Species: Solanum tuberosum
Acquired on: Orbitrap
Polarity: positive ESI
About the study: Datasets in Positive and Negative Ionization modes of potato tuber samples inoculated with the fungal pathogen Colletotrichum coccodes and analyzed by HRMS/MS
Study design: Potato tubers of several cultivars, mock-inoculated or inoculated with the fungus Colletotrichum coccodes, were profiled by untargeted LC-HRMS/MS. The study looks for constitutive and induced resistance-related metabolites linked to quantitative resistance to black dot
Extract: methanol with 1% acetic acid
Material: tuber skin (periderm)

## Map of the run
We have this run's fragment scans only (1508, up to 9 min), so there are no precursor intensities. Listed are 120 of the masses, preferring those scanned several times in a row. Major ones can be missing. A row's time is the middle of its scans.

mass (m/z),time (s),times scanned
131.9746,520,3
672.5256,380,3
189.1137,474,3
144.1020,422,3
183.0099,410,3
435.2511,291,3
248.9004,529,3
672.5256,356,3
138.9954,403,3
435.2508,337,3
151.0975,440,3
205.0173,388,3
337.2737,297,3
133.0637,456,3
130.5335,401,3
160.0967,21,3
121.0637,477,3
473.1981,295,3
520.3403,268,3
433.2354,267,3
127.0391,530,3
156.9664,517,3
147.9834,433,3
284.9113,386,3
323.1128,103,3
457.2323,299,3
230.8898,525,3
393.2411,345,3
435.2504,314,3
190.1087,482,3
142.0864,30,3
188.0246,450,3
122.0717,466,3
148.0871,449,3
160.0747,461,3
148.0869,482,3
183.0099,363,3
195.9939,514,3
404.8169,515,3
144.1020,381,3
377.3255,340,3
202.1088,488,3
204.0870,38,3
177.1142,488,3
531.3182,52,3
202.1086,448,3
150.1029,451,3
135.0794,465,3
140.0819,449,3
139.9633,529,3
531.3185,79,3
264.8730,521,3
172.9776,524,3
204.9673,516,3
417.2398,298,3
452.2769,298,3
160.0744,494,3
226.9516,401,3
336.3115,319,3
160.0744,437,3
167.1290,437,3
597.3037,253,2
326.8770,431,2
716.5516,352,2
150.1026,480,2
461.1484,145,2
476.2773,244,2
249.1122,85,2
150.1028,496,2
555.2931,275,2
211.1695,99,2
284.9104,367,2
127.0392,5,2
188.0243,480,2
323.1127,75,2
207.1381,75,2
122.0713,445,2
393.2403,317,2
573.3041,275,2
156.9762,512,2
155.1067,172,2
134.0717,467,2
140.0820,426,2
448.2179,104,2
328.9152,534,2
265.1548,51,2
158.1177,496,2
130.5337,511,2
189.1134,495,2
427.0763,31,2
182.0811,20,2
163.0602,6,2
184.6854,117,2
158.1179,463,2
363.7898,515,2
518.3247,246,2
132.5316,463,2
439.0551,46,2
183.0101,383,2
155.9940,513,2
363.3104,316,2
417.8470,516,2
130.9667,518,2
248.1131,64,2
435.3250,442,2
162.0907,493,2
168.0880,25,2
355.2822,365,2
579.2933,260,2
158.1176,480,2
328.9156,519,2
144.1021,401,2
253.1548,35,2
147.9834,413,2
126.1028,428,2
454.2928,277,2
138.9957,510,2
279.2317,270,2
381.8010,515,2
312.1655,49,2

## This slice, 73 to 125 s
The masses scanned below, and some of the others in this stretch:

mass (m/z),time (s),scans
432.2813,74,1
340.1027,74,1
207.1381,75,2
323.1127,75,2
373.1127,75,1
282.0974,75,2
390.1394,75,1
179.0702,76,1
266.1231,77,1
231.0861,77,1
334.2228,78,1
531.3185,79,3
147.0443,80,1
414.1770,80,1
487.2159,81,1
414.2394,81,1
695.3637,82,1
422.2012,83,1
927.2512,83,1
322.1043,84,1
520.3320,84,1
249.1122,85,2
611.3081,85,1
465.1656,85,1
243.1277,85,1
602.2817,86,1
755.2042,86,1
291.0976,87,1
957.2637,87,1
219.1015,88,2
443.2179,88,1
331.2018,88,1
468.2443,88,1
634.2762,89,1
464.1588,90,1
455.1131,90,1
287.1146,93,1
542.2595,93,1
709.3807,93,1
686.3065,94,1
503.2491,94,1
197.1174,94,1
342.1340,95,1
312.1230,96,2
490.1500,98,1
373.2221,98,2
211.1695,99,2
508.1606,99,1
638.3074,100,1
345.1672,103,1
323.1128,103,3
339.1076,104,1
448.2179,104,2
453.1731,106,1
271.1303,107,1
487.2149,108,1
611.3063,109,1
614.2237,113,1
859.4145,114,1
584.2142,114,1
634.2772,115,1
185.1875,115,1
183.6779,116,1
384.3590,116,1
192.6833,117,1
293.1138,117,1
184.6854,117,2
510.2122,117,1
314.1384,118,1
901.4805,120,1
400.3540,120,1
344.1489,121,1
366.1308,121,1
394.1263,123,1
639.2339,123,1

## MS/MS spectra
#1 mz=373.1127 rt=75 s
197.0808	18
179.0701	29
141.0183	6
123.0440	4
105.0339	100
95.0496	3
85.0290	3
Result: [M+H]+, C16H20O10, O=C(OCC(O)COC1OC(C(=O)O)C(O)C(O)C1O)c1ccccc1, 6-(3-benzoyloxy-2-hydroxypropoxy)-3,4,5-trihydroxyoxane-2-carboxylic acid [level 2] No standard was run, so an isomer is possible. Compound class: Organic oxygen compounds / Organooxygen compounds.
Fragment ions:
- m/z 85.0290 C4H5O2+
- m/z 95.0496 C6H7O+
- m/z 105.0339 C7H5O+
- m/z 123.0440 C7H7O2+
- m/z 141.0183 C6H5O4+
- m/z 179.0701 C10H11O3+
- m/z 197.0808 C10H13O4+

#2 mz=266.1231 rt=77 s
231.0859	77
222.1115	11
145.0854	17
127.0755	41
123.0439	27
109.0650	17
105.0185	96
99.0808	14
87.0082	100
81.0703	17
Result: Ion C10H20NO7+, likely [M+NH4]+ of C10H16O7; structure open.
Fragment ions:
- m/z 81.0703 C6H9+
- m/z 87.0082 C3H3O3+
- m/z 99.0808 C6H11O+
- m/z 105.0185 C3H5O4+
- m/z 109.0650 C7H9O+
- m/z 123.0439 C7H7O2+
- m/z 127.0755 C7H11O2+
- m/z 145.0854 C7H13O3+
- m/z 231.0859 C10H15O6+ (loss of H2O + NH3)

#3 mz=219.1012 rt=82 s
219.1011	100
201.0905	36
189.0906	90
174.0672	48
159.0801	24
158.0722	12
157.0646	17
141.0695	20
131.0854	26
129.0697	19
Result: The ion is C13H15O3+.
Fragment ions:
- m/z 129.0697 C10H9+ (loss of C3H6O3)
- m/z 131.0854 C10H11+ (loss of C3H4O3)
- m/z 141.0695 C11H9+ (loss of C2H6O3)
- m/z 157.0646 C11H9O+ (loss of C2H6O2)
- m/z 158.0722 C11H10O+•
- m/z 159.0801 C11H11O+ (loss of C2H4O2)
- m/z 174.0672 C11H10O2+•
- m/z 189.0906 C12H13O2+ (loss of CH2O)
- m/z 201.0905 C13H13O2+ (loss of H2O)
- m/z 219.1011 C13H15O3+ (precursor)

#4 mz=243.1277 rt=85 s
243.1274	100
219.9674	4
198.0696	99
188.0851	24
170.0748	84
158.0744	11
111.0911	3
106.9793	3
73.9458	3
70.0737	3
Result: Ion C10H19N4OS+, likely [M+H]+ of C10H18N4OS; structure open.
Fragment ions:
- m/z 158.0744 C6H12N3S+ (loss of C4H7NO)
- m/z 170.0748 C7H12N3S+ (loss of C3H7NO)
- m/z 188.0851 C7H14N3OS+ (loss of C3H5N)
- m/z 198.0696 C8H12N3OS+ (loss of C2H7N)
- m/z 243.1274 C10H19N4OS+ (precursor)
Ranked candidates for C10H18N4OS [M+H]+:
- CCNC(=O)CSc1n[nH]c(C(C)(C)C)n1 31%
- CN(C)C(=O)CSc1n[nH]c(C(C)(C)C)n1 25%
- not listed 44%

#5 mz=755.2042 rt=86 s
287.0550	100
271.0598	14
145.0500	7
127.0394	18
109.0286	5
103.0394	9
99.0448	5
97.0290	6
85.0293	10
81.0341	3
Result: [M+H]+ of C33H38O20: CC(O)(CC(=O)O)CC(=O)OCC1OC(Oc2c(-c3ccc(O)cc3)oc3cc(OC4OC(CO)C(O)C(O)C4O)cc(O)c3c2=O)C(O)C(O)C1O, or an isomer much like it.
Fragment ions:
- m/z 85.0293 C4H5O2+
- m/z 97.0290 C5H5O2+
- m/z 99.0448 C5H7O2+
- m/z 103.0394 C4H7O3+
- m/z 109.0286 C6H5O2+
- m/z 127.0394 C6H7O3+
- m/z 145.0500 C6H9O4+
- m/z 271.0598 C15H11O5+
- m/z 287.0550 C15H11O6+

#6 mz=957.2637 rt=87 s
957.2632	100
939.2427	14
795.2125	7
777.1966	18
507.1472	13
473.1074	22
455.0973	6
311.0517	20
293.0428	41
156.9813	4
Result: Ion formula probably C43H50NaO23+. This ion alone may not settle the call.
Fragment ions:
- m/z 293.0428 C15H10NaO5+
- m/z 311.0517 C15H12NaO6+
- m/z 795.2125 C37H40NaO18+
- m/z 957.2632 C43H50NaO23+ (precursor)

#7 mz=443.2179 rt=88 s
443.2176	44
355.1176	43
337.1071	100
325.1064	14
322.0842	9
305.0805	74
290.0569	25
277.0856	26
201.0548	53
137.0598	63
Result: Ion formula probably C24H31N2O6+.

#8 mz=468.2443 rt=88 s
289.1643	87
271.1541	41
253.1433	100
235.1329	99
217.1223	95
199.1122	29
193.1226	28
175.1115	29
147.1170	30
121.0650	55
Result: Ion C20H38NO11+, likely [M+NH4]+ of C20H34O11; structure open.
Fragment ions:
- m/z 121.0650 C8H9O+
- m/z 147.1170 C11H15+
- m/z 175.1115 C12H15O+
- m/z 193.1226 C12H17O2+
- m/z 199.1122 C14H15O+
- m/z 217.1223 C14H17O2+
- m/z 235.1329 C14H19O3+
- m/z 253.1433 C14H21O4+
- m/z 271.1541 C14H23O5+
- m/z 289.1643 C14H25O6+

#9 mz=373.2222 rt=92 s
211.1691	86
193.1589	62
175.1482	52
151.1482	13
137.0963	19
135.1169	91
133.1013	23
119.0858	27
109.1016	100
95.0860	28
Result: Ion C19H33O7+, likely [M+H]+ of C19H32O7; structure open. Class: Fatty Acyls.
Fragment ions:
- m/z 95.0860 C7H11+
- m/z 109.1016 C8H13+
- m/z 119.0858 C9H11+
- m/z 133.1013 C10H13+
- m/z 135.1169 C10H15+
- m/z 137.0963 C9H13O+
- m/z 151.1482 C11H19+
- m/z 175.1482 C13H19+
- m/z 193.1589 C13H21O+
- m/z 211.1691 C13H23O2+
Ranked candidates for C19H32O7 [M+H]+:
- CC1=CC(=O)CC(C)(C)C1CCC(C)OC1OC(CO)C(O)C(O)C1O 12%
- not listed 88%

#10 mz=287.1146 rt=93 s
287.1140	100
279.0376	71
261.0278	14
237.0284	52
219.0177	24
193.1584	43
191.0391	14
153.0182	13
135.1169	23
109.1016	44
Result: Small ions: 135.1169 C10H15+, 109.1016 C8H13+.

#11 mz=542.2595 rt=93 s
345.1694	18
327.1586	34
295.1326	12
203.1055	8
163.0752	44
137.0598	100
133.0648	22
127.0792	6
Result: [M+NH4]+ of C26H36O11; a weak lead is Secoisolariciresinol monoglucoside, COc1cc(CC(CO)C(COC2OC(CO)C(O)C(O)C2O)Cc2ccc(O)c(OC)c2)ccc1O or something close to it. Class: Lignan glycosides.
Fragment ions:
- m/z 133.0648 C9H9O+
- m/z 137.0598 C8H9O2+
- m/z 163.0752 C10H11O2+
- m/z 295.1326 C19H19O3+
- m/z 345.1694 C20H25O5+

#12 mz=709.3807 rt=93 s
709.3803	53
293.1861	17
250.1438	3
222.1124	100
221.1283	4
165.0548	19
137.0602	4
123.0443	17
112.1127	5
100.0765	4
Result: Ion formula probably C38H53N4O9+.
Fragment ions:
- m/z 100.0765 C5H10NO+
- m/z 112.1127 C7H14N+
- m/z 123.0443 C7H7O2+
- m/z 137.0602 C8H9O2+
- m/z 165.0548 C9H9O3+
- m/z 222.1124 C12H16NO3+
- m/z 293.1861 C16H25N2O3+
- m/z 709.3803 C38H53N4O9+ (precursor)

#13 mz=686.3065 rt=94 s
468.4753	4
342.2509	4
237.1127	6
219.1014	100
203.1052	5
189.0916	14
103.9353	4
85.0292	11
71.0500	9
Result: Ion C32H48NO15+, likely [M+NH4]+ of C32H44O15; structure open.
Fragment ions:
- m/z 71.0500 C4H7O+
- m/z 85.0292 C4H5O2+
- m/z 189.0916 C12H13O2+
- m/z 219.1014 C13H15O3+
- m/z 237.1127 C13H17O4+
Ranked candidates for C32H44O15 [M+NH4]+:
- COc1cc(C2c3cc(O)c(OC)cc3CC(CO)C2COC2OC(COC3OC(C)C(O)C(O)C3O)C(O)C(O)C2O)ccc1O 16%
- COc1cc(C2Oc3c(OC)cc(CCCO)cc3C2COC2OC(COC3OC(C)C(O)C(O)C3O)C(O)C(O)C2O)ccc1O 6%
- COc1cc(C2c3cc(O)c(OC)cc3CC(COC3OC(COC4OC(C)C(O)C(O)C4O)C(O)C(O)C3O)C2CO)ccc1O 4%
- not listed 74%

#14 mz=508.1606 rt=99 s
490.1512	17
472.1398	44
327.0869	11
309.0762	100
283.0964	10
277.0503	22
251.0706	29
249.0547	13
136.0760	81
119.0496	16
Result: Ion C27H26NO9+, likely [M+H]+ of C27H25NO9; structure open.
Fragment ions:
- m/z 119.0496 C8H7O+
- m/z 136.0760 C8H10NO+
- m/z 249.0547 C16H9O3+
- m/z 251.0706 C16H11O3+
- m/z 277.0503 C17H9O4+
- m/z 283.0964 C17H15O4+
- m/z 309.0762 C18H13O5+
- m/z 327.0869 C18H15O6+
- m/z 472.1398 C27H22NO7+ (loss of 2 H2O)
- m/z 490.1512 C27H24NO8+ (loss of H2O)

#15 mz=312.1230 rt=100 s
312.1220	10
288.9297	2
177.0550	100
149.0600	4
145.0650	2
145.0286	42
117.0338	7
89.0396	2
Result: The ion is C18H18NO4+.
Fragment ions:
- m/z 117.0338 C8H5O+
- m/z 145.0286 C9H5O2+
- m/z 177.0550 C10H9O3+
- m/z 312.1220 C18H18NO4+ (precursor)

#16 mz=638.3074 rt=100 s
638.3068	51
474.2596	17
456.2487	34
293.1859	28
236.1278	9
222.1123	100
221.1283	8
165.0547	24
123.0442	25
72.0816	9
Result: Tentatively O=C(CCc1ccc(O)c(O)c1)NCCCCN(CCCNC(=O)CCc1ccc(O)c(O)c1)C(=O)CCc1ccc(O)c(O)c1 (C34H43N3O9, [M+H]+). Class: Phenols.
Fragment ions:
- m/z 72.0816 C4H10N+
- m/z 123.0442 C7H7O2+
- m/z 165.0547 C9H9O3+
- m/z 221.1283 C12H17N2O2+
- m/z 222.1123 C12H16NO3+
- m/z 236.1278 C13H18NO3+
- m/z 293.1859 C16H25N2O3+
- m/z 456.2487 C25H34N3O5+
- m/z 474.2596 C25H36N3O6+
- m/z 638.3068 C34H44N3O9+ (precursor)
Ranked candidates for C34H43N3O9 [M+H]+:
- O=C(CCc1ccc(O)c(O)c1)NCCCCN(CCCNC(=O)CCc1ccc(O)c(O)c1)C(=O)CCc1ccc(O)c(O)c1 56%
- O=C(CCc1ccc(O)c(O)c1)NCCCNCCCCN(C(=O)CCc1ccc(O)c(O)c1)C(=O)CCc1ccc(O)c(O)c1 (in silico) 3%
- not listed 41%

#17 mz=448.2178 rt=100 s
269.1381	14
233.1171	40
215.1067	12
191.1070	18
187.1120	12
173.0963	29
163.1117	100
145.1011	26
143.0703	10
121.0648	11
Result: Ion C20H34NO10+, likely [M+NH4]+ of C20H30O10; structure open.
Fragment ions:
- m/z 121.0648 C8H9O+
- m/z 143.0703 C7H11O3+
- m/z 145.1011 C11H13+
- m/z 163.1117 C11H15O+
- m/z 173.0963 C12H13O+
- m/z 187.1120 C13H15O+
- m/z 191.1070 C12H15O2+
- m/z 215.1067 C14H15O2+
- m/z 233.1171 C14H17O3+
- m/z 269.1381 C14H21O5+
Ranked candidates for C20H30O10 [M+NH4]+:
- CC(C=CC(=O)O)=CC=CCC(OC1OC(CO)C(O)C(O)C1O)C(C)CC(=O)O 41%
- not listed 59%

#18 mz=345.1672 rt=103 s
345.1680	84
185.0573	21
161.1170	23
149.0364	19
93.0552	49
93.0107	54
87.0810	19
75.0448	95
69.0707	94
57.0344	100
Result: Small ions: 93.0552 C3H9O3+, 87.0810 C5H11O+, 75.0448 C3H7O2+, 69.0707 C5H9+.

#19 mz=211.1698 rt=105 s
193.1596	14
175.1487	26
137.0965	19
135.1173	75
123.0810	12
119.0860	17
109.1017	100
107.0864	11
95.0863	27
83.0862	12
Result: The ion is C13H23O2+.
Fragment ions:
- m/z 83.0862 C6H11+
- m/z 95.0863 C7H11+
- m/z 107.0864 C8H11+
- m/z 109.1017 C8H13+
- m/z 123.0810 C8H11O+ (loss of C5H12O)
- m/z 135.1173 C10H15+ (loss of C3H8O2)
- m/z 137.0965 C9H13O+ (loss of C4H10O)
- m/z 175.1487 C13H19+ (loss of 2 H2O)
- m/z 193.1596 C13H21O+ (loss of H2O)

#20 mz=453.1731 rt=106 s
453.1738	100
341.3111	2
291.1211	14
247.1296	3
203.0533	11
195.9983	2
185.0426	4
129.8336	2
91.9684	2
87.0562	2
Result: Comes out with scan 17, and the two masses fit one molecule, C20H30O10, as [M+NH4]+ there and [M+Na]+ here. That would make the ion C20H30NaO10+.
Fragment ions:
- m/z 185.0426 C6H10NaO5+
- m/z 195.9983 C6H5NaO6+•
- m/z 203.0533 C6H12NaO6+
- m/z 247.1296 C13H20NaO3+
- m/z 291.1211 C14H20NaO5+
- m/z 453.1738 C20H30NaO10+ (precursor)

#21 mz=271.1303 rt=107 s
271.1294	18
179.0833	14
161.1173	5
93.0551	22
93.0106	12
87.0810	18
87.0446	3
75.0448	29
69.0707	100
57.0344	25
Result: Tentative formulas, best first: C10H24O6P+ 0.58; C12H19N2O5+ 0.09. The first would be C10H23O6P as [M+H]+. Under C10H24O6P+: assigned ions: 179.0833 C7H16O3P+, 161.1173 C8H17O3+, 93.0551 C3H9O3+, 87.0810 C5H11O+, 75.0448 C3H7O2+, 69.0707 C5H9+, 57.0344 C3H5O+.

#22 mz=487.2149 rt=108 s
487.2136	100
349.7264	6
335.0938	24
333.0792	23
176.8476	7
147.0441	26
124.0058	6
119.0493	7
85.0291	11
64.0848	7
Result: Ion formula probably C21H36NaO11+.
Fragment ions:
- m/z 85.0291 C4H5O2+
- m/z 119.0493 C8H7O+
- m/z 147.0441 C9H7O2+
- m/z 333.0792 C11H18NaO10+
- m/z 335.0938 C11H20NaO10+
- m/z 487.2136 C21H36NaO11+ (precursor)

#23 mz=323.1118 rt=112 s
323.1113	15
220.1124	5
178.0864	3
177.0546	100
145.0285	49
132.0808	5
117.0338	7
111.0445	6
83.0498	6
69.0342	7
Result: [M+H-H2O]+ of C16H20O8; a weak lead is COc1cc(C=CC(=O)OC2C(C)OC(O)C(O)C2O)ccc1O or something close to it. Class: Cinnamic acids and derivatives.
Fragment ions:
- m/z 69.0342 C4H5O+
- m/z 83.0498 C5H7O+
- m/z 111.0445 C6H7O2+
- m/z 117.0338 C8H5O+
- m/z 145.0285 C9H5O2+
- m/z 177.0546 C10H9O3+
- m/z 323.1113 C16H19O7+ (precursor)
Ranked candidates for C16H20O8 [M+H-H2O]+:
- COc1cc(C=CC(=O)OC2C(C)OC(O)C(O)C2O)ccc1O 40%
- COc1cc(C=CC(=O)OC2C(O)C(C)OC(O)C2O)ccc1O 6%
- COc1cc(C=CC(=O)OC2C(O)OC(C)C(O)C2O)ccc1O 6%
- not listed 48%

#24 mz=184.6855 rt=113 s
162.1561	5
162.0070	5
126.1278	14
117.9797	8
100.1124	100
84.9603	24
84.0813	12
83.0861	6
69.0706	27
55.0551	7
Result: No confident match or formula.

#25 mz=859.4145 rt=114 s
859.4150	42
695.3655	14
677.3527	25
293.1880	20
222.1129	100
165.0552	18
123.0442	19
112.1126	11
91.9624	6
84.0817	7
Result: Likely O=C(CCc1ccc(O)c(O)c1)NCCCN(CCCCN(CCCNC(=O)CCc1ccc(O)c(O)c1)C(=O)CCc1ccc(O)c(O)c1)C(=O)CCc1ccc(O)c(O)c1 (C46H58N4O12, [M+H]+).
Fragment ions:
- m/z 84.0817 C5H10N+
- m/z 112.1126 C7H14N+
- m/z 123.0442 C7H7O2+
- m/z 165.0552 C9H9O3+
- m/z 222.1129 C12H16NO3+
- m/z 293.1880 C16H25N2O3+
- m/z 695.3655 C37H51N4O9+
- m/z 859.4150 C46H59N4O12+ (precursor)
Ranked candidates for C46H58N4O12 [M+H]+:
- O=C(CCc1ccc(O)c(O)c1)NCCCN(CCCCN(CCCNC(=O)CCc1ccc(O)c(O)c1)C(=O)CCc1ccc(O)c(O)c1)C(=O)CCc1ccc(O)c(O)c1 76%
- not listed 24%

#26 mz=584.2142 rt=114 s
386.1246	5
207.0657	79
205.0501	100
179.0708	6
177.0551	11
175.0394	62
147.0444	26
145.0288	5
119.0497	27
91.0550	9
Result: Ion C30H34NO11+, likely [M+NH4]+ of C30H30O11; structure open.
Fragment ions:
- m/z 91.0550 C7H7+
- m/z 119.0497 C8H7O+
- m/z 145.0288 C9H5O2+
- m/z 147.0444 C9H7O2+
- m/z 175.0394 C10H7O3+
- m/z 177.0551 C10H9O3+
- m/z 179.0708 C10H11O3+
- m/z 205.0501 C11H9O4+
- m/z 207.0657 C11H11O4+
- m/z 386.1246 C20H20NO7+
Ranked candidates for C30H30O11 [M+NH4]+:
- COc1cc(C(Oc2ccc(C=CC(=O)O)cc2)C(CO)Oc2c(OC)cc(C=CC(=O)O)cc2OC)ccc1O (in silico) 17%
- not listed 83%

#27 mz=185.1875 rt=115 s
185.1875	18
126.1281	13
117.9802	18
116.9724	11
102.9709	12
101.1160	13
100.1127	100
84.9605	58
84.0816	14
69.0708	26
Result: Small ions: 126.1281 C8H16N+.

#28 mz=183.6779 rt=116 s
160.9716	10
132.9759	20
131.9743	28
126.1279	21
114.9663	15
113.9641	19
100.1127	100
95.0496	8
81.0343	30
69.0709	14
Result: Unassigned.

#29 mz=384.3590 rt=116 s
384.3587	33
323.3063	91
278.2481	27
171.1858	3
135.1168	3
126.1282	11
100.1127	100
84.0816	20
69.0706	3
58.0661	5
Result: Ion formula probably C22H46N3O2+.
Fragment ions:
- m/z 58.0661 C3H8N+
- m/z 84.0816 C5H10N+
- m/z 100.1127 C6H14N+
- m/z 126.1282 C8H16N+
- m/z 323.3063 C20H39N2O+ (loss of C2H7NO)
- m/z 384.3587 C22H46N3O2+ (precursor)

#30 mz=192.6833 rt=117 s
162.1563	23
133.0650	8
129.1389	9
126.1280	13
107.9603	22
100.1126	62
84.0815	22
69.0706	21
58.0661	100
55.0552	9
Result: No confident match or formula.

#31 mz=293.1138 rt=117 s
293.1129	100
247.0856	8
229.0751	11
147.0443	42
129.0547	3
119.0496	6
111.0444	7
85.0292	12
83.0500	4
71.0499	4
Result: Tentative formulas, best first: C14H17N2O5+ 0.64. The first would be C14H16N2O5 as [M+H]+. Under C14H17N2O5+: assigned ions: 147.0443 C9H7O2+, 129.0547 C6H9O3+, 119.0496 C8H7O+, 111.0444 C6H7O2+, 85.0292 C4H5O2+, 83.0500 C5H7O+, 71.0499 C4H7O+.

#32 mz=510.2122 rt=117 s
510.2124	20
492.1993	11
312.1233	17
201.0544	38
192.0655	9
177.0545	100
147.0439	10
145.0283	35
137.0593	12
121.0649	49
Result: Likely Erythro-canabisine H, COc1cc(C(O)C(CO)Oc2ccc(C=CC(=O)NCCc3ccc(O)cc3)cc2OC)ccc1O (C28H31NO8, [M+H]+). Class: Lignan glycosides.
Fragment ions:
- m/z 121.0649 C8H9O+
- m/z 137.0593 C8H9O2+
- m/z 145.0283 C9H5O2+
- m/z 147.0439 C9H7O2+ coumaroyl acylium
- m/z 177.0545 C10H9O3+ feruloyl acylium
- m/z 192.0655 C10H10NO3+
- m/z 201.0544 C12H9O3+
- m/z 312.1233 C18H18NO4+
- m/z 510.2124 C28H32NO8+ (precursor)
Ranked candidates for C28H31NO8 [M+H]+:
- Erythro-canabisine H, COc1cc(C(O)C(CO)Oc2ccc(C=CC(=O)NCCc3ccc(O)cc3)cc2OC)ccc1O 75%
- not listed 25%

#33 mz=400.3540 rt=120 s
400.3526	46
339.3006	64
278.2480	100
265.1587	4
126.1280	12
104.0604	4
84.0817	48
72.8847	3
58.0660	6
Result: Small ions: 126.1280 C8H16N+, 84.0817 C5H10N+, 58.0660 C3H8N+.

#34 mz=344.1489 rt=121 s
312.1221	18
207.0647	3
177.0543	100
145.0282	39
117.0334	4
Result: Ion C19H22NO5+, likely [M+H]+ of C19H21NO5; structure open. Class: Cinnamic acids and derivatives.
Fragment ions:
- m/z 145.0282 C9H5O2+
- m/z 177.0543 C10H9O3+
- m/z 312.1221 C18H18NO4+ (loss of CH4O)
Ranked candidates for C19H21NO5 [M+H]+:
- COc1cc(C=CC(=O)NCC(OC)c2ccc(O)cc2)ccc1O 46%
- not listed 54%

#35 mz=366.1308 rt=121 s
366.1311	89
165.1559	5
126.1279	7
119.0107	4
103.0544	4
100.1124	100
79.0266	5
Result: Elutes with scan 34, and together they fit one molecule, C19H21NO5, as [M+H]+ there and [M+Na]+ here. That would make the ion C19H21NNaO5+.
Fragment ions:
- m/z 100.1124 C6H14N+
- m/z 103.0544 C8H7+
- m/z 119.0107 C5H4NaO2+
- m/z 126.1279 C8H16N+
- m/z 366.1311 C19H21NNaO5+ (precursor)

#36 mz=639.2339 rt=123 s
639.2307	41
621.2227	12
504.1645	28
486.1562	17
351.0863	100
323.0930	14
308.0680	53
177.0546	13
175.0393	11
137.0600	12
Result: Ion C36H35N2O9+, likely [M+H]+ of C36H34N2O9; structure open.
Fragment ions:
- m/z 137.0600 C8H9O2+
- m/z 175.0393 C10H7O3+
- m/z 177.0546 C10H9O3+
- m/z 308.0680 C18H12O5+•
- m/z 323.0930 C19H15O5+
- m/z 351.0863 C20H15O6+
- m/z 486.1562 C28H24NO7+
- m/z 504.1645 C28H26NO8+
- m/z 621.2227 C36H33N2O8+ (loss of H2O)
- m/z 639.2307 C36H35N2O9+ (precursor)
Ranked candidates for C36H34N2O9 [M+H]+:
- COc1cc(C2Oc3c(OC)cc(C=CC(=O)NC=Cc4ccc(O)cc4)cc3C2C(=O)NCC(O)c2ccc(O)cc2)ccc1O (in silico) 7%
- COc1cc(C=C(Oc2ccc(C=CC(=O)NC=Cc3ccc(O)cc3)cc2OC)C(=O)NCC(O)c2ccc(O)cc2)ccc1O (in silico) 5%
- not listed 88%

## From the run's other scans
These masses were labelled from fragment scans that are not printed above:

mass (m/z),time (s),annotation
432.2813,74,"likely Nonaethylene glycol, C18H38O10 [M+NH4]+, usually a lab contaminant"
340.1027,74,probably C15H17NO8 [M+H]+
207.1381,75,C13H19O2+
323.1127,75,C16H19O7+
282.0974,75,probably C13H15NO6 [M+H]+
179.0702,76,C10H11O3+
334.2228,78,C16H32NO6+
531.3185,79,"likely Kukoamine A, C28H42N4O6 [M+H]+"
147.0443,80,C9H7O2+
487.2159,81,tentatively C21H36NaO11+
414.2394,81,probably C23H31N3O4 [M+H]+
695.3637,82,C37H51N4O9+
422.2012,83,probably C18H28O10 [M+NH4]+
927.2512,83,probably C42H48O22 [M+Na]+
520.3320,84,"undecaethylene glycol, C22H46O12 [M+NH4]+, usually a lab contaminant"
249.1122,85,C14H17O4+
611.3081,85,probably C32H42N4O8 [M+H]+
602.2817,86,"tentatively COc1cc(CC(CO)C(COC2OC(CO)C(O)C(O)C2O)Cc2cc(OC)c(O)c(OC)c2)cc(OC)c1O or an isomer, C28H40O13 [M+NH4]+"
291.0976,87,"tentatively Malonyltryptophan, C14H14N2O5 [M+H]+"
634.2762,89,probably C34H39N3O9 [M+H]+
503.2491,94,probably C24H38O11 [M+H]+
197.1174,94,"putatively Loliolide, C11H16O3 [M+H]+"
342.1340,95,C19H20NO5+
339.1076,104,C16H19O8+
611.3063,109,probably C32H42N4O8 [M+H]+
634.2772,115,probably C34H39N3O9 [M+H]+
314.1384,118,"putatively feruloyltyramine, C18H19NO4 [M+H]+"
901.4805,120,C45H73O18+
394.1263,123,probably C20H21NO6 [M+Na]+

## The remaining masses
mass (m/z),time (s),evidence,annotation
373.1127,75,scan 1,"putatively 6-(3-benzoyloxy-2-hydroxypropoxy)-3,4,5-trihydroxyoxane-2-carboxylic acid or an isomer, C16H20O10 [M+H]+"
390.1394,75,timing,probably [M+NH4]+ of the molecule that gives 373.1127 (C16H20O10)
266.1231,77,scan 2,probably C10H16O7 [M+NH4]+
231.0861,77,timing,probably [M+H-H2O]+ of the molecule that gives 266.1231 (C10H16O7)
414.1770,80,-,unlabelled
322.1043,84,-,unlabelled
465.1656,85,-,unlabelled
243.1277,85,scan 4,probably C10H18N4OS [M+H]+
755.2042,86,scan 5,"CC(O)(CC(=O)O)CC(=O)OCC1OC(Oc2c(-c3ccc(O)cc3)oc3cc(OC4OC(CO)C(O)C(O)C4O)cc(O)c3c2=O)C(O)C(O)C1O or an isomer, C33H38O20 [M+H]+"
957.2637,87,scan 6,tentatively C43H50NaO23+
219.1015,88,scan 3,C13H15O3+
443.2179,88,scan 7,tentatively C24H31N2O6+
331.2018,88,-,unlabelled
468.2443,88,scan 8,probably C20H34O11 [M+NH4]+
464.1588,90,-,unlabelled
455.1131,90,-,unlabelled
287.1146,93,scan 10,unlabelled
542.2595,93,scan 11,"tentatively Secoisolariciresinol monoglucoside or an isomer, C26H36O11 [M+NH4]+"
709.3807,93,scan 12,tentatively C38H53N4O9+
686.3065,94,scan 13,probably C32H44O15 [M+NH4]+
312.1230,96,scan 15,C18H18NO4+
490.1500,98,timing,probably [M+H-H2O]+ of the molecule that gives 508.1606 (C27H25NO9)
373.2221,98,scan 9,probably C19H32O7 [M+H]+
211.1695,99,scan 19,C13H23O2+
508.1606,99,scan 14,probably C27H25NO9 [M+H]+
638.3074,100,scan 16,"tentatively O=C(CCc1ccc(O)c(O)c1)NCCCCN(CCCNC(=O)CCc1ccc(O)c(O)c1)C(=O)CCc1ccc(O)c(O)c1, C34H43N3O9 [M+H]+"
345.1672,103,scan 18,unlabelled
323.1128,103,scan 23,"tentatively COc1cc(C=CC(=O)OC2C(C)OC(O)C(O)C2O)ccc1O or an isomer, C16H20O8 [M+H-H2O]+"
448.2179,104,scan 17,probably C20H30O10 [M+NH4]+
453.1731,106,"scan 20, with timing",probably [M+Na]+ of the molecule that gives 448.2179 (C20H30O10)
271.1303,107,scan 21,unlabelled
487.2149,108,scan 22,tentatively C21H36NaO11+
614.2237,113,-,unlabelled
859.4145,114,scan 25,"likely O=C(CCc1ccc(O)c(O)c1)NCCCN(CCCCN(CCCNC(=O)CCc1ccc(O)c(O)c1)C(=O)CCc1ccc(O)c(O)c1)C(=O)CCc1ccc(O)c(O)c1, C46H58N4O12 [M+H]+"
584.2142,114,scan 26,probably C30H30O11 [M+NH4]+
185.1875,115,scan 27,unlabelled
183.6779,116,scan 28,unlabelled
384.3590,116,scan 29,tentatively C22H46N3O2+
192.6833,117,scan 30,unlabelled
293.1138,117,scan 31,unlabelled
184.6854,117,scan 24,unlabelled
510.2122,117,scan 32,"likely Erythro-canabisine H, C28H31NO8 [M+H]+"
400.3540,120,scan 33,unlabelled
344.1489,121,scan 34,probably C19H21NO5 [M+H]+
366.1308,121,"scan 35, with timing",probably [M+Na]+ of the molecule that gives 344.1489 (C19H21NO5)
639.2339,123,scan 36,probably C36H34N2O9 [M+H]+

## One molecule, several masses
- At 75 s, 2 masses probably come from one molecule, putatively 6-(3-benzoyloxy-2-hydroxypropoxy)-3,4,5-trihydroxyoxane-2-carboxylic acid or an isomer (C16H20O10): 373.1127 [M+H]+ and 390.1394 [M+NH4]+.
- At 77 s, 2 masses probably come from one molecule, C10H16O7: 266.1231 [M+NH4]+ and 231.0861 [M+H-H2O]+.
- At 99 s, 2 masses probably come from one molecule, C27H25NO9: 508.1606 [M+H]+ and 490.1500 [M+H-H2O]+.
- At 104 s, 2 masses probably come from one molecule, C20H30O10: 448.2179 [M+NH4]+ and 453.1731 [M+Na]+.
- At 121 s, 2 masses probably come from one molecule, C19H21NO5: 344.1489 [M+H]+ and 366.1308 [M+Na]+.